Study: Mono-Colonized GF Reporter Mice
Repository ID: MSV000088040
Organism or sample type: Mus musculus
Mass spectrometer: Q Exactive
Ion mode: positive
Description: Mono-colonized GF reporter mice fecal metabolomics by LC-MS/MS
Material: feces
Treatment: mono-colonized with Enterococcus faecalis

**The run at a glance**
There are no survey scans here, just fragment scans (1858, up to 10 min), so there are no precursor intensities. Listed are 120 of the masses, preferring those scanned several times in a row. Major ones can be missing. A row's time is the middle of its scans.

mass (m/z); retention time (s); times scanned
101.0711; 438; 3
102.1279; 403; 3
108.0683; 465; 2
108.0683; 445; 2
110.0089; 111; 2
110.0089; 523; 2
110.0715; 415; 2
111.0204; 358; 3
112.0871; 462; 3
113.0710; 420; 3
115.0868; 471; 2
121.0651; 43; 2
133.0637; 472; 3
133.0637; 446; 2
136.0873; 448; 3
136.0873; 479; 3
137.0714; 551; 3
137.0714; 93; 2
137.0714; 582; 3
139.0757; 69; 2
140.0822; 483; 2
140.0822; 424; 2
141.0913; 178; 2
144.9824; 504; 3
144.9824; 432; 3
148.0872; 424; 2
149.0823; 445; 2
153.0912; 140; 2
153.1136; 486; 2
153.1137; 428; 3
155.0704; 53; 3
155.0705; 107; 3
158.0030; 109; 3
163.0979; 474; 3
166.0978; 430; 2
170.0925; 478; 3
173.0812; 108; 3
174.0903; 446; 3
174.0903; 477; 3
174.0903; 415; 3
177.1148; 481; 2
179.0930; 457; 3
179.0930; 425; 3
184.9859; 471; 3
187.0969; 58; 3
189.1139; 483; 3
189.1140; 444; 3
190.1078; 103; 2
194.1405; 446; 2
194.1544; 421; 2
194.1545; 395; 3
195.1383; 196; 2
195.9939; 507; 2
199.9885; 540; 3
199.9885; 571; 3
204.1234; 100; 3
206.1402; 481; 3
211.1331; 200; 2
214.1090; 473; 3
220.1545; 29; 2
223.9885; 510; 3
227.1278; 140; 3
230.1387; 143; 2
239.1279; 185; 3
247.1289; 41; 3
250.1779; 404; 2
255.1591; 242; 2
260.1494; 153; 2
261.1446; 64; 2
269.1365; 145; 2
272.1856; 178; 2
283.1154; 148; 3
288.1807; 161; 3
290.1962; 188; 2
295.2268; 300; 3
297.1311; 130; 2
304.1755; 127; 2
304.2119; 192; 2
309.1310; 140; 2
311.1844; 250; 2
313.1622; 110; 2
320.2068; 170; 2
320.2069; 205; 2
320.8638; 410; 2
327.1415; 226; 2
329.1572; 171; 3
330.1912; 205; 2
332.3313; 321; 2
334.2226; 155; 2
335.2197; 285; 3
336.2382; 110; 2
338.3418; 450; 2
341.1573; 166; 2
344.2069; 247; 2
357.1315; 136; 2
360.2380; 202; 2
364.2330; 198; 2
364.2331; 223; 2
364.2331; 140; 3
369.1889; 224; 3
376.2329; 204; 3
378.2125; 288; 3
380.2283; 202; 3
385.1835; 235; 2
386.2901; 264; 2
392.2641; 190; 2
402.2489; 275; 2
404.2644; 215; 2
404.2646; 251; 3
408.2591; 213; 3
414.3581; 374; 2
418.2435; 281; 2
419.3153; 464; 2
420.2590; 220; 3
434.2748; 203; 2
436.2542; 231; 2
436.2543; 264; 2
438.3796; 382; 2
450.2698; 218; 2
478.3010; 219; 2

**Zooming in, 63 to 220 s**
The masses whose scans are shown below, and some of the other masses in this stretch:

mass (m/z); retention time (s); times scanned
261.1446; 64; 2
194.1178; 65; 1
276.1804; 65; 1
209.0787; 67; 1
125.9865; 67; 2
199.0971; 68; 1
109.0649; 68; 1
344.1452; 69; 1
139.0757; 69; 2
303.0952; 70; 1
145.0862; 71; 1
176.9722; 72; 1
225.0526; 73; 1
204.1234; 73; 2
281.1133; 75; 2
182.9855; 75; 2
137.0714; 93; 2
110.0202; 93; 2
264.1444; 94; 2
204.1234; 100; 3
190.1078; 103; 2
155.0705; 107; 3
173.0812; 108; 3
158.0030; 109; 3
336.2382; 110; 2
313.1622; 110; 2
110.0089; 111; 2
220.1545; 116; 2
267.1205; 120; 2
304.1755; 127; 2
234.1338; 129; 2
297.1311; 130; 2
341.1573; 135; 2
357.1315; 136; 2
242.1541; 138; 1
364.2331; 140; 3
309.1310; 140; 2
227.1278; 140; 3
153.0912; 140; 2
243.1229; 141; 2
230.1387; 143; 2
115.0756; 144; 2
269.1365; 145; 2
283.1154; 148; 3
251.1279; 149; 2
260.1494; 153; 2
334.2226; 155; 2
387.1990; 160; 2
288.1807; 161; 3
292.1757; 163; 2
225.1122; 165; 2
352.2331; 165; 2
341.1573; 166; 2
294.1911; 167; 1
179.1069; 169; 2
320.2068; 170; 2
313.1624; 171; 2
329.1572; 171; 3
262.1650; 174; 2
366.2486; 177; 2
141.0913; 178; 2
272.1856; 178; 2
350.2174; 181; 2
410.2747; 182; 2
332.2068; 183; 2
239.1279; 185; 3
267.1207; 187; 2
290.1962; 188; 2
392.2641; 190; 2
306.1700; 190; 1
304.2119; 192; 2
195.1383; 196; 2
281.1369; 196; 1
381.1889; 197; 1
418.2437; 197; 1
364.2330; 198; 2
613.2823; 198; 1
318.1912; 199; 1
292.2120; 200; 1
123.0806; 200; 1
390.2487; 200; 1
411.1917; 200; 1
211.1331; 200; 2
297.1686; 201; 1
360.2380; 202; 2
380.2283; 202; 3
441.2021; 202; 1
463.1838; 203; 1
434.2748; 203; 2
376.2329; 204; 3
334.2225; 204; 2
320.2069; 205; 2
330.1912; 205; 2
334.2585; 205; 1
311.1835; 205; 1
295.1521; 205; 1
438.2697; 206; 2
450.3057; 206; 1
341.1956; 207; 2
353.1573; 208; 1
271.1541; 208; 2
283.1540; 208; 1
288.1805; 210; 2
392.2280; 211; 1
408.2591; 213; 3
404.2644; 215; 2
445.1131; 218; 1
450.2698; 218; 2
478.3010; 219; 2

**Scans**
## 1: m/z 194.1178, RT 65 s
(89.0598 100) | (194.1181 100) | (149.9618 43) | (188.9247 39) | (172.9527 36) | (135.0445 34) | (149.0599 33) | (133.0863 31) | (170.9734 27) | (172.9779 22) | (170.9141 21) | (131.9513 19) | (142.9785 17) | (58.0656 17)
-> Likely formula C11H15NO2 ([M+H]+, ion C11H16NO2+).

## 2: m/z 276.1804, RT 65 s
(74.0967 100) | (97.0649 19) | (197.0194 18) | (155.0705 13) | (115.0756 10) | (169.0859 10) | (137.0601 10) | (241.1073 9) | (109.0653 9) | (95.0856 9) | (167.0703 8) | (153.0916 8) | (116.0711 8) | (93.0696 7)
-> Ion formula probably C13H26NO5+.
Possible structures for C13H22O5 [M+NH4]+ (probability):
- CC(C)C1C=C(C(=O)O)OC(OCCCCO)C1 (12%)
- none of these (88%)
Annotated peaks:
- 74.0967 = C4H12N+
- 93.0696 = C7H9+
- 95.0856 = C7H11+
- 97.0649 = C6H9O+
- 109.0653 = C7H9O+
- 115.0756 = C6H11O2+
- 116.0711 = C5H10NO2+
- 137.0601 = C8H9O2+

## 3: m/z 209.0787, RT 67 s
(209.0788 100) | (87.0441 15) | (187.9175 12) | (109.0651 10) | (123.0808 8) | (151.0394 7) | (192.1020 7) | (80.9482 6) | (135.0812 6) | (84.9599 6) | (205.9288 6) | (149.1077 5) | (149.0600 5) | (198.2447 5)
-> Small ions: 109.0651 C7H9O+, 87.0441 C4H7O2+. No formula scored well. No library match.

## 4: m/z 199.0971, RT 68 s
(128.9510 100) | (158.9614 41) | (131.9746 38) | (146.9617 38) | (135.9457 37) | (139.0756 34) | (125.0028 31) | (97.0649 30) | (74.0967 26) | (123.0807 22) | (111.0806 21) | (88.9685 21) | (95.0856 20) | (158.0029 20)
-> Composition C10H15O4+; not identified further. This scan alone may not settle the call. Much of the strong signal is not assigned to this ion.

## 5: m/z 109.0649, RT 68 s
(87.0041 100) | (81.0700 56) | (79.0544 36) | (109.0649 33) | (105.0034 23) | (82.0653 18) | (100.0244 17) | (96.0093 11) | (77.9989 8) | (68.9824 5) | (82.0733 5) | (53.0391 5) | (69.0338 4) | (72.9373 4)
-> Composition C7H9O+; not identified further. Another ion of the same compound would help confirm this. Much of the strong signal is not assigned to this ion.

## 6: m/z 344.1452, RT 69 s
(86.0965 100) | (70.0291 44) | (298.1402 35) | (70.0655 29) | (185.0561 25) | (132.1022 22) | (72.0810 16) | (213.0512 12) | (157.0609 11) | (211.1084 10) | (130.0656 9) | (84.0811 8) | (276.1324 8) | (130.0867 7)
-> Likely formula C14H21N3O7 ([M+H]+, ion C14H22N3O7+). This scan alone may not settle the call.
Annotated peaks:
- 70.0291 = C3H4NO+
- 70.0655 = C4H8N+
- 72.0810 = C4H10N+
- 84.0811 = C5H10N+
- 86.0965 = C5H12N+
- 130.0656 = C9H8N+
- 130.0867 = C6H12NO2+
- 132.1022 = C6H14NO2+
- 157.0609 = C6H9N2O3+
- 185.0561 = C7H9N2O4+
- 211.1084 = C10H15N2O3+
- 213.0512 = C8H9N2O5+
- 298.1402 = C13H20N3O5+ loss of CH2O2

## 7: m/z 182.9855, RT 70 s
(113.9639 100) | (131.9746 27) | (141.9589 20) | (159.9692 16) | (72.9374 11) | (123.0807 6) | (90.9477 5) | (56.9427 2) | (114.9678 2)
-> Likely inorganic or metal-containing ion.

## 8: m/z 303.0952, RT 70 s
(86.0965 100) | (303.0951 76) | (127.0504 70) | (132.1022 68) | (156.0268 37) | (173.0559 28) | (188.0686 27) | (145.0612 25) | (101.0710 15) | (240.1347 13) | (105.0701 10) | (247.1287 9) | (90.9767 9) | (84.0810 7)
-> Tentatively Asp-Phe, NC(CC(=O)O)C(=O)NC(Cc1ccccc1)C(=O)O or a related isomer (C13H16N2O5, [M+Na]+). Class: Carboxylic acids and derivatives.
Annotated peaks:
- 84.0810 = C5H10N+
- 86.0965 = C5H12N+
- 101.0710 = C4H9N2O+
- 105.0701 = C8H9+
- 127.0504 = C5H7N2O2+
- 145.0612 = C5H9N2O3+
- 156.0268 = C4H7NNaO4+
- 173.0559 = C6H9N2O4+
- 188.0686 = C9H11NNaO2+
- 303.0951 = precursor

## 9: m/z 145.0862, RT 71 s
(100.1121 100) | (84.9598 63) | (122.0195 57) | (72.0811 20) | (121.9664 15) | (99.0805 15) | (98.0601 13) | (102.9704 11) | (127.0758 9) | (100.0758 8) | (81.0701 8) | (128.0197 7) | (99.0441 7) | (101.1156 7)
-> Likely formula C7H12O3 ([M+H]+, ion C7H13O3+). Much of the strong signal is not assigned to this ion.

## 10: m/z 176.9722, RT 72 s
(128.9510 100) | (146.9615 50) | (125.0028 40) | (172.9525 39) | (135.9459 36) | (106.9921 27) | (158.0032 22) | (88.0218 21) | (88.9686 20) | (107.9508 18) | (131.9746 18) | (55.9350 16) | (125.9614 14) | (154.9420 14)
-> Likely inorganic or metal-containing ion.

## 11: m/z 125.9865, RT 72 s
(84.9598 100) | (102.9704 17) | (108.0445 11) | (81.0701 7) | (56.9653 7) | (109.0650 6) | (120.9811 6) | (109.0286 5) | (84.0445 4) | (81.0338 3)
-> Reads as calcium adduct ion (CaC3H4NO2+).

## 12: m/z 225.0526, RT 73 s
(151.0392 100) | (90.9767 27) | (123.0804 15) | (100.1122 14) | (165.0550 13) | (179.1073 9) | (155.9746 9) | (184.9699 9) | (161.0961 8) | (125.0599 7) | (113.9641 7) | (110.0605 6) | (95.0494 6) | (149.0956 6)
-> Ion formula probably C9H14KO4+. Another ion of the same compound would help confirm this.

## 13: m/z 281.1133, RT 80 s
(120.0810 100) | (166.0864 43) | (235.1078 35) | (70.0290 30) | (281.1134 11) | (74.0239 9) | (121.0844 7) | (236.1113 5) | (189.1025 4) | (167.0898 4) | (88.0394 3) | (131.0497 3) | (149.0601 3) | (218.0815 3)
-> Comes out with scan 8, and the two masses fit one molecule, C13H16N2O5, as [M+Na]+ there and [M+H]+ here. From this scan alone: [M+H]+ of C13H16N2O5; best candidate, uncertain: beta-aspartyl-phenylalanine, NC(CC(=O)NC(Cc1ccccc1)C(=O)O)C(=O)O.
Possible structures for C13H16N2O5 [M+H]+ (probability):
- beta-aspartyl-phenylalanine, NC(CC(=O)NC(Cc1ccccc1)C(=O)O)C(=O)O (62%)
- Asp-Phe, NC(CC(=O)O)C(=O)NC(Cc1ccccc1)C(=O)O (5%)
- none of these (33%)
Annotated peaks:
- 70.0290 = C3H4NO+
- 74.0239 = C2H4NO2+
- 120.0810 = C8H10N+
- 166.0864 = C9H12NO2+
- 189.1025 = C11H13N2O+ loss of C2H4O4
- 235.1078 = C12H15N2O3+ loss of CH2O2
- 281.1134 = precursor

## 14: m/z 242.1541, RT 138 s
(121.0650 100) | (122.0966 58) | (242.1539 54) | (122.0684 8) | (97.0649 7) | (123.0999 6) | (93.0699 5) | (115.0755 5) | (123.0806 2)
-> Composition C16H20NO+; not identified further.
Annotated peaks:
- 93.0699 = C7H9+
- 97.0649 = C6H9O+
- 121.0650 = C8H9O+
- 122.0966 = C8H12N+
- 242.1539 = precursor

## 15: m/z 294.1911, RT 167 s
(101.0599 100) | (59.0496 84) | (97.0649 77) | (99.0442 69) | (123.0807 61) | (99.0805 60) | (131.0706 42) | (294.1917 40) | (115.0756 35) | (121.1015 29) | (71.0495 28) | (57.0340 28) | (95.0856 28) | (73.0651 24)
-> Likely formula C13H24O6 ([M+NH4]+, ion C13H28NO6+).
Annotated peaks:
- 57.0340 = C3H5O+
- 59.0496 = C3H7O+
- 71.0495 = C4H7O+
- 73.0651 = C4H9O+
- 95.0856 = C7H11+
- 97.0649 = C6H9O+
- 99.0442 = C5H7O2+
- 99.0805 = C6H11O+
- 101.0599 = C5H9O2+
- 115.0756 = C6H11O2+
- 131.0706 = C6H11O3+
- 294.1917 = precursor

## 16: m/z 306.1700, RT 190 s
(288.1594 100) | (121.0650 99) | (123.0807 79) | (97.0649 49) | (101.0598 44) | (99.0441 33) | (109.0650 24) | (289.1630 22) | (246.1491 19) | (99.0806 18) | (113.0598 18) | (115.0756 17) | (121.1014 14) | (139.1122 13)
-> Likely formula C17H23NO4 ([M+H]+, ion C17H24NO4+).
Annotated peaks:
- 97.0649 = C6H9O+
- 99.0441 = C5H7O2+
- 99.0806 = C6H11O+
- 101.0598 = C5H9O2+
- 109.0650 = C7H9O+
- 113.0598 = C6H9O2+
- 115.0756 = C6H11O2+
- 121.0650 = C8H9O+
- 139.1122 = C9H15O+
- 246.1491 = C15H20NO2+ loss of C2H4O2
- 288.1594 = C17H22NO3+ loss of H2O

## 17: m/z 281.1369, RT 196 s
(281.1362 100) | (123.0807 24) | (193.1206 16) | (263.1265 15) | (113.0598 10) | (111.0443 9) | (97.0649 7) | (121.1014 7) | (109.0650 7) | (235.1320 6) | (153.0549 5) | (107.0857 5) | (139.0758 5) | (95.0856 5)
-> Ion formula probably C13H22NaO5+. This scan alone may not settle the call.
Annotated peaks:
- 95.0856 = C7H11+
- 97.0649 = C6H9O+
- 107.0857 = C8H11+
- 109.0650 = C7H9O+
- 111.0443 = C6H7O2+
- 113.0598 = C6H9O2+
- 139.0758 = C8H11O2+
- 153.0549 = C8H9O3+
- 193.1206 = C10H18NaO2+ loss of C3H4O3
- 235.1320 = C12H20NaO3+ loss of CH2O2
- 263.1265 = C13H20NaO4+ loss of H2O
- 281.1362 = precursor

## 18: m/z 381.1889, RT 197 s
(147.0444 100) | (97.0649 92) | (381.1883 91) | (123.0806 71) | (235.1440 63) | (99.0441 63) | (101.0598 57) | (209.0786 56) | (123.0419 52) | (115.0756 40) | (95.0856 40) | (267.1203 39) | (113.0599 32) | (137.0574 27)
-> Likely formula C18H30O7 ([M+Na]+, ion C18H30NaO7+). This scan alone may not settle the call.
Annotated peaks:
- 95.0856 = C7H11+
- 97.0649 = C6H9O+
- 99.0441 = C5H7O2+
- 101.0598 = C5H9O2+
- 113.0599 = C6H9O2+
- 115.0756 = C6H11O2+
- 123.0419 = C5H8NaO2+
- 137.0574 = C6H10NaO2+
- 147.0444 = C9H7O2+
- 209.0786 = C9H14NaO4+
- 267.1203 = C12H20NaO5+
- 381.1883 = precursor

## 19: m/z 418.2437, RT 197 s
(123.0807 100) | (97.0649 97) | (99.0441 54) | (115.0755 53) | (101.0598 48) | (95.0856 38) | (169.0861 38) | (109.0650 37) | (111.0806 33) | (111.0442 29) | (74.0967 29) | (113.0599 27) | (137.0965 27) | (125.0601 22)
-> Ion formula probably C20H36NO8+.
Annotated peaks:
- 95.0856 = C7H11+
- 97.0649 = C6H9O+
- 99.0441 = C5H7O2+
- 101.0598 = C5H9O2+
- 109.0650 = C7H9O+
- 111.0442 = C6H7O2+
- 111.0806 = C7H11O+
- 113.0599 = C6H9O2+
- 115.0755 = C6H11O2+
- 125.0601 = C7H9O2+
- 137.0965 = C9H13O+
- 169.0861 = C9H13O3+

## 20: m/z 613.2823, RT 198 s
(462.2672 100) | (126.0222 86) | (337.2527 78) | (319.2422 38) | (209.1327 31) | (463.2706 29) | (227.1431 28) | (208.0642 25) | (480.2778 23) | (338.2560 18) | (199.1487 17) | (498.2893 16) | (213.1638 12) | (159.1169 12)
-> Tentatively 3-Sulfocholyltaurine, CC(CCC(=O)NCCS(=O)(=O)O)C1CCC2C3C(O)CC4CC(OS(=O)(=O)O)CCC4(C)C3CC(O)C12C or a related isomer (C26H45NO10S2, [M+NH4]+). Class: Steroids and steroid derivatives.
Possible structures for C26H45NO10S2 [M+NH4]+ (probability):
- 3-Sulfocholyltaurine, CC(CCC(=O)NCCS(=O)(=O)O)C1CCC2C3C(O)CC4CC(OS(=O)(=O)O)CCC4(C)C3CC(O)C12C (36%)
- CC(CCC(=O)NCCS(=O)(=O)O)C1CCC2C3C(OS(=O)(=O)O)CC4CC(O)CCC4(C)C3CC(O)C12C (10%)
- none of these (54%)
Annotated peaks:
- 126.0222 = C2H8NO3S+
- 159.1169 = C12H15+
- 199.1487 = C15H19+
- 208.0642 = C7H14NO4S+
- 213.1638 = C16H21+
- 227.1431 = C16H19O+

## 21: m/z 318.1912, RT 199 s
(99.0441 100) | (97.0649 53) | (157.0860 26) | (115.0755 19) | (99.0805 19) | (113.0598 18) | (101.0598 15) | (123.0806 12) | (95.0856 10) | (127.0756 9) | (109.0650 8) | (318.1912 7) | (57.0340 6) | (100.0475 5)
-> Likely formula C15H24O6 ([M+NH4]+, ion C15H28NO6+).
Possible structures for C15H24O6 [M+NH4]+ (probability):
- CC=COC1C(C2COC(C)(C)O2)OC2OC(C)(C)OC21 (11%)
- none of these (89%)
Annotated peaks:
- 57.0340 = C3H5O+
- 95.0856 = C7H11+
- 97.0649 = C6H9O+
- 99.0441 = C5H7O2+
- 99.0805 = C6H11O+
- 101.0598 = C5H9O2+
- 109.0650 = C7H9O+
- 113.0598 = C6H9O2+
- 115.0755 = C6H11O2+
- 127.0756 = C7H11O2+
- 157.0860 = C8H13O3+
- 318.1912 = precursor

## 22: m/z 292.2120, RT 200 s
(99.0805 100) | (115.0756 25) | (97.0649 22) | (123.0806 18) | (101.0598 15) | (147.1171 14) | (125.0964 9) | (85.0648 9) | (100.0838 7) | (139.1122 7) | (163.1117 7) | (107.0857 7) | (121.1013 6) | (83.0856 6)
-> Likely formula C14H26O5 ([M+NH4]+, ion C14H30NO5+).
Annotated peaks:
- 83.0856 = C6H11+
- 85.0648 = C5H9O+
- 97.0649 = C6H9O+
- 99.0805 = C6H11O+
- 101.0598 = C5H9O2+
- 107.0857 = C8H11+
- 115.0756 = C6H11O2+
- 125.0964 = C8H13O+
- 139.1122 = C9H15O+
- 147.1171 = C11H15+
- 163.1117 = C11H15O+

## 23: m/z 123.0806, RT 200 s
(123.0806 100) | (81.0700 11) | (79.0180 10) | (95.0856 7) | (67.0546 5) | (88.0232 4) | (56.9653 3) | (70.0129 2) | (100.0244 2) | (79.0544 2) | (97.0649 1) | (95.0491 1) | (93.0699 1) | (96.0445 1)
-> Likely formula C8H10O ([M+H]+, ion C8H11O+).
Annotated peaks:
- 67.0546 = C5H7+ loss of C3H4O
- 79.0180 = C5H3O+ loss of C3H8
- 79.0544 = C6H7+ loss of C2H4O
- 81.0700 = C6H9+ loss of C2H2O
- 93.0699 = C7H9+ loss of CH2O
- 95.0491 = C6H7O+ loss of C2H4
- 95.0856 = C7H11+ loss of CO
- 97.0649 = C6H9O+ loss of C2H2

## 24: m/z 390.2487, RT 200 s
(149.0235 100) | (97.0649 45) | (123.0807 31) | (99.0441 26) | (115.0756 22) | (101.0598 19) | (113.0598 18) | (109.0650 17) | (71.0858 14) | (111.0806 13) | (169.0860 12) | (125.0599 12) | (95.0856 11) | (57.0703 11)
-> Ion formula probably C19H36NO7+. This scan alone may not settle the call.
Annotated peaks:
- 57.0703 = C4H9+
- 71.0858 = C5H11+
- 95.0856 = C7H11+
- 97.0649 = C6H9O+
- 99.0441 = C5H7O2+
- 101.0598 = C5H9O2+
- 109.0650 = C7H9O+
- 111.0806 = C7H11O+
- 113.0598 = C6H9O2+
- 115.0756 = C6H11O2+
- 125.0599 = C7H9O2+
- 149.0235 = C8H5O3+
- 169.0860 = C9H13O3+

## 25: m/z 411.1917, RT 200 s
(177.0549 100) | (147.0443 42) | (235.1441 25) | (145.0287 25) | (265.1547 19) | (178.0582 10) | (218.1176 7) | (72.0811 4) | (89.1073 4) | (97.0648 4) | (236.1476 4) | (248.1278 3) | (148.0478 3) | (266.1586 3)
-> [M+H]+ of C23H26N2O5, probably COc1cc(C=CC(=O)NCCCCNC(=O)C=Cc2ccc(O)cc2)ccc1O. Class: Cinnamic acids and derivatives.
Possible structures for C23H26N2O5 [M+H]+ (probability):
- COc1cc(C=CC(=O)NCCCCNC(=O)C=Cc2ccc(O)cc2)ccc1O (71%)
- Coumaroyl feruloylputrescine, COc1cc(C=CC(=O)N(CCCCN)C(=O)C=Cc2ccc(O)cc2)ccc1O (4%)
- none of these (25%)
Annotated peaks:
- 72.0811 = C4H10N+
- 89.1073 = C4H13N2+
- 145.0287 = C9H5O2+
- 147.0443 = C9H7O2+ coumaroyl acylium
- 177.0549 = C10H9O3+ feruloyl acylium
- 218.1176 = C13H16NO2+
- 235.1441 = C13H19N2O2+
- 265.1547 = C14H21N2O3+

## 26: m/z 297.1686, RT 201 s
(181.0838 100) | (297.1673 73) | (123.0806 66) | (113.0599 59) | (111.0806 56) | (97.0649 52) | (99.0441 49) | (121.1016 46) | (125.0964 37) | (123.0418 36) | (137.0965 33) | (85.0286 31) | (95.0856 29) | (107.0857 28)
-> Small ions: 137.0965 C9H13O+, 125.0964 C8H13O+, 113.0599 C6H9O2+, 107.0857 C8H11+, 97.0649 C6H9O+, 95.0856 C7H11+, 85.0286 C4H5O2+. No formula scored well. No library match.

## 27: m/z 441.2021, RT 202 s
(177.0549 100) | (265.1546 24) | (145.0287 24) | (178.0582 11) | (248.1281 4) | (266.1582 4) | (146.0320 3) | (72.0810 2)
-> Diferuloyl putrescine, C24H28N2O6, [M+H]+, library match (level 2). SMILES COc1cc(C=CC(=O)NCCCCNC(=O)C=Cc2ccc(O)c(OC)c2)ccc1O. Compound class: Benzenoids > Phenols.
Annotated peaks:
- 145.0287 = C9H5O2+
- 177.0549 = C10H9O3+ feruloyl acylium
- 248.1281 = C14H18NO3+
- 265.1546 = C14H21N2O3+

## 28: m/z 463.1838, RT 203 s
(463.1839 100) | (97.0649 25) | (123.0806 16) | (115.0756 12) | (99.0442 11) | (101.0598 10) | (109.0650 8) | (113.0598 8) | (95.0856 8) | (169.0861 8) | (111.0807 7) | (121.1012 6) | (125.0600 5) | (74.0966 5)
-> Comes out with scan 27, and together they fit one molecule, C24H28N2O6, as [M+H]+ there and [M+Na]+ here. [M+Na]+ of C24H28N2O6; best candidate, uncertain: Diferuloyl putrescine, COc1cc(C=CC(=O)NCCCCNC(=O)C=Cc2ccc(O)c(OC)c2)ccc1O. Another ion of the same compound would help confirm this.
Annotated peaks:
- 74.0966 = C4H12N+
- 95.0856 = C7H11+
- 97.0649 = C6H9O+
- 99.0442 = C5H7O2+
- 101.0598 = C5H9O2+
- 109.0650 = C7H9O+
- 111.0807 = C7H11O+
- 113.0598 = C6H9O2+
- 115.0756 = C6H11O2+
- 125.0600 = C7H9O2+
- 169.0861 = C9H13O3+
- 463.1839 = precursor

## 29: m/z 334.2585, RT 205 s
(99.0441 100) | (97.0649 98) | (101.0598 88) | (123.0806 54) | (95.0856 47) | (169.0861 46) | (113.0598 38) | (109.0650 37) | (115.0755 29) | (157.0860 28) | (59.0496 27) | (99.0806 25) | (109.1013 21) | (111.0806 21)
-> Tentative formulas, best first: C17H36NO5+ 0.81. Under C17H36NO5+: assigned product ions: 169.0861 C9H13O3+, 157.0860 C8H13O3+, 115.0755 C6H11O2+, 113.0598 C6H9O2+, 111.0806 C7H11O+, 109.1013 C8H13+, 109.0650 C7H9O+, 101.0598 C5H9O2+, 99.0806 C6H11O+, 99.0441 C5H7O2+, 97.0649 C6H9O+, 95.0856 C7H11+, 59.0496 C3H7O+. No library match.

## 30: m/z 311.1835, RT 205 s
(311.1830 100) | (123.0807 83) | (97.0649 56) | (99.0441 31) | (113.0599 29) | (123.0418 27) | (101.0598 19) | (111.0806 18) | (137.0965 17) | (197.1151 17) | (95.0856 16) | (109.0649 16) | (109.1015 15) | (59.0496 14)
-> Small ions: 113.0599 C6H9O2+, 109.1015 C8H13+, 109.0649 C7H9O+, 95.0856 C7H11+, 59.0496 C3H7O+. No formula scored well. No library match.

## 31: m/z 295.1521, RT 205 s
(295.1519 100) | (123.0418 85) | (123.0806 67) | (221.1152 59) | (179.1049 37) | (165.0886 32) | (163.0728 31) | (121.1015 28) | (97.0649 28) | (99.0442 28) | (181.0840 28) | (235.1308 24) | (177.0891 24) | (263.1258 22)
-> Ion formula probably C14H24NaO5+. This scan alone may not settle the call.
Annotated peaks:
- 97.0649 = C6H9O+
- 99.0442 = C5H7O2+
- 123.0418 = C5H8NaO2+
- 163.0728 = C8H12NaO2+
- 165.0886 = C8H14NaO2+
- 177.0891 = C9H14NaO2+
- 179.1049 = C9H16NaO2+
- 181.0840 = C8H14NaO3+
- 221.1152 = C11H18NaO3+ loss of C3H6O2
- 235.1308 = C12H20NaO3+ loss of C2H4O2
- 263.1258 = C13H20NaO4+ loss of CH4O
- 295.1519 = precursor

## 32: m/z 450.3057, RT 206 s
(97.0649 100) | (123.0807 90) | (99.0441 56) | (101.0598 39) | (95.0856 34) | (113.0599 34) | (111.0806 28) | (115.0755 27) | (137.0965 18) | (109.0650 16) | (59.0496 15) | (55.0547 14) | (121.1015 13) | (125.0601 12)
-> Tentative formulas, best first: C22H44NO8+ 0.77. Under C22H44NO8+: assigned product ions: 137.0965 C9H13O+, 125.0601 C7H9O2+, 115.0755 C6H11O2+, 113.0599 C6H9O2+, 111.0806 C7H11O+, 109.0650 C7H9O+, 101.0598 C5H9O2+, 99.0441 C5H7O2+, 97.0649 C6H9O+, 95.0856 C7H11+, 59.0496 C3H7O+, 55.0547 C4H7+. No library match.

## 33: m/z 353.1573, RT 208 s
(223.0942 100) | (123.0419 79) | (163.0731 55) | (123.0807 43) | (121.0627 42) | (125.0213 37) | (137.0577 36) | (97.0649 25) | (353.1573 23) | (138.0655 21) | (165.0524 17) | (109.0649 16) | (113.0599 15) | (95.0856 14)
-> Likely formula C16H26O7 ([M+Na]+, ion C16H26NaO7+).
Annotated peaks:
- 95.0856 = C7H11+
- 97.0649 = C6H9O+
- 109.0649 = C7H9O+
- 113.0599 = C6H9O2+
- 121.0627 = C6H10NaO+
- 123.0419 = C5H8NaO2+
- 125.0213 = C4H6NaO3+
- 137.0577 = C6H10NaO2+
- 163.0731 = C8H12NaO2+
- 165.0524 = C7H10NaO3+
- 223.0942 = C10H16NaO4+
- 353.1573 = precursor

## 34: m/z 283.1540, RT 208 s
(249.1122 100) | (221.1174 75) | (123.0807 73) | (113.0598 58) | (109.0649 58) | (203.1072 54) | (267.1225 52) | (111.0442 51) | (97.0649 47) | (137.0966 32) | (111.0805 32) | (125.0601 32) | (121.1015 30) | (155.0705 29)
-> Likely formula C15H22O5 ([M+H]+, ion C15H23O5+).
Annotated peaks:
- 97.0649 = C6H9O+
- 109.0649 = C7H9O+
- 111.0442 = C6H7O2+
- 111.0805 = C7H11O+
- 113.0598 = C6H9O2+
- 125.0601 = C7H9O2+
- 137.0966 = C9H13O+
- 155.0705 = C8H11O3+
- 203.1072 = C13H15O2+
- 221.1174 = C13H17O3+ loss of C2H6O2
- 249.1122 = C14H17O4+
- 267.1225 = C14H19O5+ loss of CH4

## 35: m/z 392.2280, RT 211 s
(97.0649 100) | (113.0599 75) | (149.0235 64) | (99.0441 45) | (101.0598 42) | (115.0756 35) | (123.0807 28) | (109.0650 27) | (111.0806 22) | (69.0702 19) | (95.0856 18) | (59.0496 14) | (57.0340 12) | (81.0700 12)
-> Likely formula C18H30O8 ([M+NH4]+, ion C18H34NO8+). This scan alone may not settle the call.
Annotated peaks:
- 57.0340 = C3H5O+
- 59.0496 = C3H7O+
- 69.0702 = C5H9+
- 81.0700 = C6H9+
- 95.0856 = C7H11+
- 97.0649 = C6H9O+
- 99.0441 = C5H7O2+
- 101.0598 = C5H9O2+
- 109.0650 = C7H9O+
- 111.0806 = C7H11O+
- 113.0599 = C6H9O2+
- 115.0756 = C6H11O2+
- 149.0235 = C8H5O3+

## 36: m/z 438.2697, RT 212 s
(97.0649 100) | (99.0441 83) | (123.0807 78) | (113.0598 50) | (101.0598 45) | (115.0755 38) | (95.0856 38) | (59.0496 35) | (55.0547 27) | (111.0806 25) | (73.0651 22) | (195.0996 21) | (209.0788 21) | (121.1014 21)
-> Likely formula C20H36O9 ([M+NH4]+, ion C20H40NO9+).
Annotated peaks:
- 55.0547 = C4H7+
- 59.0496 = C3H7O+
- 73.0651 = C4H9O+
- 95.0856 = C7H11+
- 97.0649 = C6H9O+
- 99.0441 = C5H7O2+
- 101.0598 = C5H9O2+
- 111.0806 = C7H11O+
- 113.0598 = C6H9O2+
- 115.0755 = C6H11O2+

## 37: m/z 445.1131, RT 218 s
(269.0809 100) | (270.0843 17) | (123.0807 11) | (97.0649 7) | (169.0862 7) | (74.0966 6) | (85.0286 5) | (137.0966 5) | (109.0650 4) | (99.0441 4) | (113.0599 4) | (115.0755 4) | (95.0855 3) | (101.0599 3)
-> Likely formula C22H20O10 ([M+H]+, ion C22H21O10+).
Annotated peaks:
- 85.0286 = C4H5O2+
- 97.0649 = C6H9O+
- 99.0441 = C5H7O2+
- 109.0650 = C7H9O+
- 137.0966 = C9H13O+
- 169.0862 = C9H13O3+
- 269.0809 = C16H13O4+

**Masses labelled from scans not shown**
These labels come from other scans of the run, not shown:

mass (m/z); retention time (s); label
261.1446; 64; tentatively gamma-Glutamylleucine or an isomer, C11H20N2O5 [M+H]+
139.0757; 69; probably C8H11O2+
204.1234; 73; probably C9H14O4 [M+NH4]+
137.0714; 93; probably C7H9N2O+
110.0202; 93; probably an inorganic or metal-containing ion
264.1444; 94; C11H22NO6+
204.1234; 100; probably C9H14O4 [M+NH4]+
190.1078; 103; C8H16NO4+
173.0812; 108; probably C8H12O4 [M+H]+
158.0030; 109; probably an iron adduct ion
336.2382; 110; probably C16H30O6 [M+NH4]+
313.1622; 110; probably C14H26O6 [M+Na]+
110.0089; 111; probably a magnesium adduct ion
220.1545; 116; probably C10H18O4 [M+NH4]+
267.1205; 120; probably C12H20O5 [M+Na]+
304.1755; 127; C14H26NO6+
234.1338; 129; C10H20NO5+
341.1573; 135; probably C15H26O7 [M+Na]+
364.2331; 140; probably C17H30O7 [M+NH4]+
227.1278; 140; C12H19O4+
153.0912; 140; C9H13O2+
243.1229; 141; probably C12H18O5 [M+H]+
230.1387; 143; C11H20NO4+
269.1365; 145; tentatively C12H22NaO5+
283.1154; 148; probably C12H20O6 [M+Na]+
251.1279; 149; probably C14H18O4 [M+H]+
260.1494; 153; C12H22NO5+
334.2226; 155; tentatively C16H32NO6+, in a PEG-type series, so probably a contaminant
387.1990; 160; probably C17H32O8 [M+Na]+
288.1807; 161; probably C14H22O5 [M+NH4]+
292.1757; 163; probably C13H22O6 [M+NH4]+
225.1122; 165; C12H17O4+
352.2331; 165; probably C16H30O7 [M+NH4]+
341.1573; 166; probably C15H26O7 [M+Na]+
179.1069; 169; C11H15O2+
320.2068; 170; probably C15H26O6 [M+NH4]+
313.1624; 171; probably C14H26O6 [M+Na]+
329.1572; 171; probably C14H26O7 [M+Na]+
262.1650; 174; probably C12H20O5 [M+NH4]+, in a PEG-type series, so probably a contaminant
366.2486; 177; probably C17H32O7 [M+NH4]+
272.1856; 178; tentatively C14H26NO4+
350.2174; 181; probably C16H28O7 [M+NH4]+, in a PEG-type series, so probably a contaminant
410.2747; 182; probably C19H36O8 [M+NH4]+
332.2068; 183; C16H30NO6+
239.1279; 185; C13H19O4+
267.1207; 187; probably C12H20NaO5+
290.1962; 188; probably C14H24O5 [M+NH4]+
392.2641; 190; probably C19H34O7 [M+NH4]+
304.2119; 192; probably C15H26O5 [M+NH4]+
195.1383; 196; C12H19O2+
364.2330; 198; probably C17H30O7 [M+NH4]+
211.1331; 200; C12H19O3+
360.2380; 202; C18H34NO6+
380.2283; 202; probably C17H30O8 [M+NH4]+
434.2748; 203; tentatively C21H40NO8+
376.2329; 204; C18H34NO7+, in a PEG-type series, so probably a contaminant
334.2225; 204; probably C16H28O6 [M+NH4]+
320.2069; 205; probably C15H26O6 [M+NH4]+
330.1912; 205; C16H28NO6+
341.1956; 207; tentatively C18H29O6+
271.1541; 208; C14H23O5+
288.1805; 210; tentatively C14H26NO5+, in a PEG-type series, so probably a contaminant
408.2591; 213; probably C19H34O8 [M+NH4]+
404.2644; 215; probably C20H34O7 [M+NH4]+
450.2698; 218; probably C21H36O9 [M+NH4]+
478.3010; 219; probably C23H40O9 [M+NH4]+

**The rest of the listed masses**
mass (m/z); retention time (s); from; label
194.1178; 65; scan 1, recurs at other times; probably C11H15NO2 [M+H]+ (perhaps background, or a peak's tail)
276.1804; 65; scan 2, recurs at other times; tentatively C13H26NO5+ (perhaps background, or a peak's tail)
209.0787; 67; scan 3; unassigned
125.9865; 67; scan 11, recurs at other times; probably a calcium adduct ion (perhaps background, or a peak's tail)
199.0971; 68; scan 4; probably C10H15O4+ (the spectrum may be mixed)
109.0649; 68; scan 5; probably C7H9O+ (the spectrum may be mixed)
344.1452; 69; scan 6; probably C14H21N3O7 [M+H]+
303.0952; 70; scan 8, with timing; tentatively Asp-Phe or an isomer, C13H16N2O5 [M+Na]+, though it may just be [M+Na]+ of the molecule that gives 281.1133 (tentatively beta-aspartyl-phenylalanine)
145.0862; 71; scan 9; probably C7H12O3 [M+H]+ (the spectrum may be mixed)
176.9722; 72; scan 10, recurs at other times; probably an inorganic or metal-containing ion (perhaps background, or a peak's tail)
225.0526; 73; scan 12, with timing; probably [M+K]+ of the molecule that gives 204.1234 (C9H14O4)
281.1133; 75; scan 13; tentatively beta-aspartyl-phenylalanine, C13H16N2O5 [M+H]+
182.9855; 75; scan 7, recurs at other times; probably an inorganic or metal-containing ion (perhaps background, or a peak's tail)
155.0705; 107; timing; probably [M+H-H2O]+ of the molecule that gives 173.0812 (C8H12O4)
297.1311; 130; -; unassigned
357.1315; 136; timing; probably [M+K]+ of the molecule that gives 341.1573 (C15H26O7)
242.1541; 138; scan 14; C16H20NO+
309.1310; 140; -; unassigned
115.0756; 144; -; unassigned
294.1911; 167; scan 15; probably C13H24O6 [M+NH4]+
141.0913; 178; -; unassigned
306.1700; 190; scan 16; probably C17H23NO4 [M+H]+
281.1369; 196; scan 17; tentatively C13H22NaO5+
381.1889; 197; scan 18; probably C18H30O7 [M+Na]+
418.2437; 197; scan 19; tentatively C20H36NO8+
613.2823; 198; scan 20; tentatively 3-Sulfocholyltaurine or an isomer, C26H45NO10S2 [M+NH4]+
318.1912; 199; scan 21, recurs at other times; probably C15H24O6 [M+NH4]+ (perhaps background, or a peak's tail)
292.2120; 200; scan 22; probably C14H26O5 [M+NH4]+
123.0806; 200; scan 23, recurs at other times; probably C8H10O [M+H]+ (perhaps background, or a peak's tail)
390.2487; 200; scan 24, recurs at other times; tentatively C19H36NO7+ (perhaps background, or a peak's tail)
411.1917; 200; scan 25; likely COc1cc(C=CC(=O)NCCCCNC(=O)C=Cc2ccc(O)cc2)ccc1O, C23H26N2O5 [M+H]+
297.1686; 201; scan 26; unassigned
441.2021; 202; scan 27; putatively Diferuloyl putrescine, C24H28N2O6 [M+H]+
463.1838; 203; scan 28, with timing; probably [M+Na]+ of the molecule that gives 441.2021 (putatively Diferuloyl putrescine)
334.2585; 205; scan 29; unassigned
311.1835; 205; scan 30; unassigned
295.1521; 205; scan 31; tentatively C14H24NaO5+
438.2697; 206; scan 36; probably C20H36O9 [M+NH4]+
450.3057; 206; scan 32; unassigned
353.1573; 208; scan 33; probably C16H26O7 [M+Na]+
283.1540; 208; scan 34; probably C15H22O5 [M+H]+
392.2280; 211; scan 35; probably C18H30O8 [M+NH4]+
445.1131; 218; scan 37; probably C22H20O10 [M+H]+

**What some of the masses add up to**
- At 73 s, 2 masses probably come from one molecule, C9H14O4: 204.1234 [M+NH4]+ and 225.0526 [M+K]+.
- At 108 s, 2 masses probably come from one molecule, C8H12O4: 173.0812 [M+H]+ and 155.0705 [M+H-H2O]+.
- At 135 s, 2 masses probably come from one molecule, C15H26O7: 341.1573 [M+Na]+ and 357.1315 [M+K]+.
- At 202 s, 2 masses probably come from one molecule, putatively Diferuloyl putrescine (C24H28N2O6): 441.2021 [M+H]+ and 463.1838 [M+Na]+.